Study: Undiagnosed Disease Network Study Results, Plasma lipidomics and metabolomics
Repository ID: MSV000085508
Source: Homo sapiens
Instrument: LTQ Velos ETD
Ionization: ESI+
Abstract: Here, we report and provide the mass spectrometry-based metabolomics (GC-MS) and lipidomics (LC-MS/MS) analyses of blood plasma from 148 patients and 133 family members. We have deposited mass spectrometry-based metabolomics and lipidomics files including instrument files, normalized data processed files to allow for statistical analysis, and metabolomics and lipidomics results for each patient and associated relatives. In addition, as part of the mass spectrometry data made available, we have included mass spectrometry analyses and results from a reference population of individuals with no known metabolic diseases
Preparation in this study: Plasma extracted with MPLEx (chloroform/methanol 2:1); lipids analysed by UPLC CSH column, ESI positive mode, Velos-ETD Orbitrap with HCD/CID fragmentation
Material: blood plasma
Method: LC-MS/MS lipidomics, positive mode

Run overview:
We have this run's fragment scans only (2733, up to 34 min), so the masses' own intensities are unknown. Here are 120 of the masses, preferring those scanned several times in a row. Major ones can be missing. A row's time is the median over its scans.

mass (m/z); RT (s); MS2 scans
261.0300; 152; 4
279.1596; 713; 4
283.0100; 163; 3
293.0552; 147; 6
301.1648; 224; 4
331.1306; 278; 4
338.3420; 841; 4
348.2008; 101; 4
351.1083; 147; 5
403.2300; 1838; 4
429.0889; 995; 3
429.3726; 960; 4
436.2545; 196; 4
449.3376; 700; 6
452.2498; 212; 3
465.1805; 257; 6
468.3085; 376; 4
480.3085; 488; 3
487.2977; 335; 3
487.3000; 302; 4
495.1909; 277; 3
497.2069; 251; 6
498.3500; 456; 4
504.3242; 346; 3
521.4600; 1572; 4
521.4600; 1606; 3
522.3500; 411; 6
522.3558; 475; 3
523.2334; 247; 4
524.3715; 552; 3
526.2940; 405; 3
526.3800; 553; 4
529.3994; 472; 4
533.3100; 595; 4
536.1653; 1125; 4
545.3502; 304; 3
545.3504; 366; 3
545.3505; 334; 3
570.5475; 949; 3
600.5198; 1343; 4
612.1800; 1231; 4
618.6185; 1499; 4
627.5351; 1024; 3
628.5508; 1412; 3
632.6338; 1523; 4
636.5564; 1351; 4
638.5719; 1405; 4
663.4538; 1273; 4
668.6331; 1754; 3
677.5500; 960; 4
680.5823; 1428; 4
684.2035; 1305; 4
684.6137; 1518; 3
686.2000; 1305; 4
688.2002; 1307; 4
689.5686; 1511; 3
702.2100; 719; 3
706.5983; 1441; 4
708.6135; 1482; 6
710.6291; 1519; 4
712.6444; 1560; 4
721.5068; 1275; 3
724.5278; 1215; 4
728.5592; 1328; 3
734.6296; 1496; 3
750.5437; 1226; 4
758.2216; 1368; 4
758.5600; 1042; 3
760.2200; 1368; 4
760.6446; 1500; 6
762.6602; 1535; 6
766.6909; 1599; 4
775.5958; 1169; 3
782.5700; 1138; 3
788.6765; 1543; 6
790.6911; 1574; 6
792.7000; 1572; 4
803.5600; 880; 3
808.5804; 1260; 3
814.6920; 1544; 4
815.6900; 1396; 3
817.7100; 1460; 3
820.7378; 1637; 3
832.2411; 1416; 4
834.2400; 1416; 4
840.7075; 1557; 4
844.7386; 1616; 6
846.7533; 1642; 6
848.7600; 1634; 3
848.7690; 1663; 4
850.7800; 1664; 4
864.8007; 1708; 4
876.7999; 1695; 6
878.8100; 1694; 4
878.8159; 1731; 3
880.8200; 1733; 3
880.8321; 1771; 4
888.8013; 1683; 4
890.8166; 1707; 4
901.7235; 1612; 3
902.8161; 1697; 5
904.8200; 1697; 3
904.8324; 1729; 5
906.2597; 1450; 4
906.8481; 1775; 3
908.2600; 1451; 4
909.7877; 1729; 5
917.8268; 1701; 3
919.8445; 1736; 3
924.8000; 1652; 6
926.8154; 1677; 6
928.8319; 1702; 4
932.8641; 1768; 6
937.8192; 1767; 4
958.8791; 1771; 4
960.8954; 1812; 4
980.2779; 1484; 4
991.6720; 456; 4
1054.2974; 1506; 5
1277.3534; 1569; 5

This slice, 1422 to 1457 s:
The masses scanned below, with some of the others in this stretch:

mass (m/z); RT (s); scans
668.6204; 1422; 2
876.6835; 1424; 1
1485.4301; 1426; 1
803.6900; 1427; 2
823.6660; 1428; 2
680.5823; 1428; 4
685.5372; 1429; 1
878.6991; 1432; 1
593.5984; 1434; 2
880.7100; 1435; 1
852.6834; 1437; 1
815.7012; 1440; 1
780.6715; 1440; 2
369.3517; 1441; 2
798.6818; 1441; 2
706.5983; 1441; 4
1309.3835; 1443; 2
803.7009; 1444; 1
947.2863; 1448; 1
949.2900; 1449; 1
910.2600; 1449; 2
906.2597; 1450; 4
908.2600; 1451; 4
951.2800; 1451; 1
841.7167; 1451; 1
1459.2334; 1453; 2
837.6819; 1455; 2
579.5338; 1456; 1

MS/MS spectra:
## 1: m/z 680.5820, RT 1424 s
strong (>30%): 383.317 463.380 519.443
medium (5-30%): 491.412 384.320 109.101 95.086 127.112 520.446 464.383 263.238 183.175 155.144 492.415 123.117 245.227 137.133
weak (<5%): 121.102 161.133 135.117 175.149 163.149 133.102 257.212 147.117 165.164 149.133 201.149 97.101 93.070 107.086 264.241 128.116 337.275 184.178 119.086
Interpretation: Level 3: TG 38:2 | C41H74O6 | [M+NH4]+. Sum composition; the individual chains are not resolved.
Fragment ions:
95.086: C7H11+
109.101: C8H13+
123.117: C9H15+
127.112: C8H15O+
137.133: C10H17+
155.144: C10H19O+
183.175: C12H23O+
245.227: C18H29+
263.238: C18H31O+
383.317: C23H43O4+
463.380: C29H51O4+
491.412: C31H55O4+
519.443: C33H59O4+

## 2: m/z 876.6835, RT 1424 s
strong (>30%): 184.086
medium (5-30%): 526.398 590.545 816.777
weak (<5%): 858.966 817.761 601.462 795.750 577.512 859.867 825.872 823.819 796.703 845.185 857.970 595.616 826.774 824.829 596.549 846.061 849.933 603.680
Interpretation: Tentative composition C52H95NO7P+. A better scan would help confirm this.

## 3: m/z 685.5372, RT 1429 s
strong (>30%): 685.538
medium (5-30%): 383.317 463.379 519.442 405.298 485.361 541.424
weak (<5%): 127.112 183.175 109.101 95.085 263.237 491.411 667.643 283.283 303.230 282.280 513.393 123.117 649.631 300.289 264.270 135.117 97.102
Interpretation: Elutes with scan 1, and together they fit one molecule, C41H74O6, as [M+NH4]+ there and [M+Na]+ here. The ion is then C41H74NaO6+.
Fragment ions:
95.085: C7H11+
109.101: C8H13+
123.117: C9H15+
127.112: C8H15O+
183.175: C12H23O+
263.237: C18H31O+
303.230: C18H32NaO2+
383.317: C23H43O4+
405.298: C23H42NaO4+
463.379: C29H51O4+
485.361: C29H50NaO4+
491.411: C31H55O4+
513.393: C31H54NaO4+
519.442: C33H59O4+
541.424: C33H58NaO4+
685.538: C41H74NaO6+ (precursor)

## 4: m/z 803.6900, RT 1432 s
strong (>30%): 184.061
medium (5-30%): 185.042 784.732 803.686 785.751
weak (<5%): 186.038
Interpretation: Tentative composition C46H94N2O6P+. The selected precursor is its M+2 isotope peak.

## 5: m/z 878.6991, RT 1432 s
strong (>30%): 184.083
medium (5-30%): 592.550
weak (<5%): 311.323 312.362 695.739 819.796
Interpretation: Tentative composition C52H97NO7P+. A better scan would help confirm this.

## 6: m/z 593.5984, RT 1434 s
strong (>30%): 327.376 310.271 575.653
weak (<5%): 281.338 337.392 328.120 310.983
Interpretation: The ion is C38H77N2O2+. A better scan would help confirm this.

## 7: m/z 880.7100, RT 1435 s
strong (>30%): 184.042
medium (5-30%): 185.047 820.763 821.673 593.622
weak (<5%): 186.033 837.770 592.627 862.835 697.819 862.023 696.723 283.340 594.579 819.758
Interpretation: Tentative composition C52H99NO7P+. A better scan would help confirm this.

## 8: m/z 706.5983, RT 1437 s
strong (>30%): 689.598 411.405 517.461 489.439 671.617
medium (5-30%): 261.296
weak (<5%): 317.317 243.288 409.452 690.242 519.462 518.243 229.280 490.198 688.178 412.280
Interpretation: The ion is C43H80NO6+. A better scan would help confirm this.
Fragment ions:
517.461: C34H61O3+
689.598: C43H79NO5+•

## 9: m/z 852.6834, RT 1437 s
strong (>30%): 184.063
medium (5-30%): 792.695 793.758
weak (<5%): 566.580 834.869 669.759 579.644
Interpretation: Tentative composition C50H95NO7P+. A better scan would help confirm this.

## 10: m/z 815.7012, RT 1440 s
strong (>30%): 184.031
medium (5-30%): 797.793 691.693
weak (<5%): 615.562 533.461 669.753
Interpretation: A weak lead: SM 42:1;O2, C47H95N2O6P, [M+H]+.

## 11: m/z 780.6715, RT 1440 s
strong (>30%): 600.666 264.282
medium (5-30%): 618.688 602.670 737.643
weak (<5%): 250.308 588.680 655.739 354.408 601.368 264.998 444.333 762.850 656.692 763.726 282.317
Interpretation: The ion is C47H90NO7+. A better scan would help confirm this.

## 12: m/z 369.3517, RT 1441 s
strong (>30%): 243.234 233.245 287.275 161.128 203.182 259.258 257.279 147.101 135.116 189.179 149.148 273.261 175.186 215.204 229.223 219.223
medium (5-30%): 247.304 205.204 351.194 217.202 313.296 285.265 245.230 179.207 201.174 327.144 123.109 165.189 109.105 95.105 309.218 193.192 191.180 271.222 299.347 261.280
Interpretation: The ion is C27H45+. A better scan would help confirm this. Much of the strong signal is not assigned to this ion.

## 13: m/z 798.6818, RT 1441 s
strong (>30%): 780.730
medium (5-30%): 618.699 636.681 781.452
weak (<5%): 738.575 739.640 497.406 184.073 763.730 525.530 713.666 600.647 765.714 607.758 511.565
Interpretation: The ion is C47H92NO8+. A better scan would help confirm this.

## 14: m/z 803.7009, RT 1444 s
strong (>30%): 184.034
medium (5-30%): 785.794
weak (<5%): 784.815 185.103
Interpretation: Tentative composition C46H96N2O6P+. A better scan would help confirm this. Much of the strong signal is not assigned to this ion.

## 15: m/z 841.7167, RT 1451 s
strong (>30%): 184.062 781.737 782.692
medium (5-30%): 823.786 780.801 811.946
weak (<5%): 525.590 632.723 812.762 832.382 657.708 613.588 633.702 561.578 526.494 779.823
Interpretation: Tentative composition C49H98N2O6P+. A better scan would help confirm this.

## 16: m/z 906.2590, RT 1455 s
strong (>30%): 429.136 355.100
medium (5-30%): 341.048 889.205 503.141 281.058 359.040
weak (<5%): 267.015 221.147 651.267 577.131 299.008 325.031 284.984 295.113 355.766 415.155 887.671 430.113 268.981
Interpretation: Reads as siloxane background ion. A better scan would help confirm this.

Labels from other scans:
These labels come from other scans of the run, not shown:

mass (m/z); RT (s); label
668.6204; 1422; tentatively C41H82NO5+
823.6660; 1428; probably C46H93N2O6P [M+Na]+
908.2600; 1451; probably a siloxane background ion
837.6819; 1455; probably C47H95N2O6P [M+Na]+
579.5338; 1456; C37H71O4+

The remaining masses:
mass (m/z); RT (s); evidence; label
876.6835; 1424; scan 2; tentatively C52H95NO7P+
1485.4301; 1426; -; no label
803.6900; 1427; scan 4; perhaps an isotope peak of C46H94N2O6P+
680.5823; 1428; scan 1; TG 38:2, C41H74O6 [M+NH4]+
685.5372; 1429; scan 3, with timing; probably [M+Na]+ of the molecule that gives 680.5823 (TG 38:2)
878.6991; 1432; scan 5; tentatively C52H97NO7P+
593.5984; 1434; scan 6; probably C38H77N2O2+
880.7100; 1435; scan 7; tentatively C52H99NO7P+
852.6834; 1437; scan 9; tentatively C50H95NO7P+
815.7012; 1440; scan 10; tentatively SM 42:1;O2, C47H95N2O6P [M+H]+
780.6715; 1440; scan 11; probably C47H90NO7+
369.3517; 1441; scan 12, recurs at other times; probably C27H45+ (the spectrum may be mixed) (perhaps background, or a peak's tail)
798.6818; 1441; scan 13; probably C47H92NO8+
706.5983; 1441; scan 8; probably C43H80NO6+
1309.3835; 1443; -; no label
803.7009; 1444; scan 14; tentatively C46H96N2O6P+ (the spectrum may be mixed)
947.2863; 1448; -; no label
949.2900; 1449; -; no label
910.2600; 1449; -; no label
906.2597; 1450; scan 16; probably a siloxane background ion
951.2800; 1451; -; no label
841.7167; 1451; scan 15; tentatively C49H98N2O6P+
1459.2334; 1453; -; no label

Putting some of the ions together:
- At 1428 s, 2 masses probably come from one molecule, TG 38:2 (C41H74O6): 680.5823 [M+NH4]+ and 685.5372 [M+Na]+.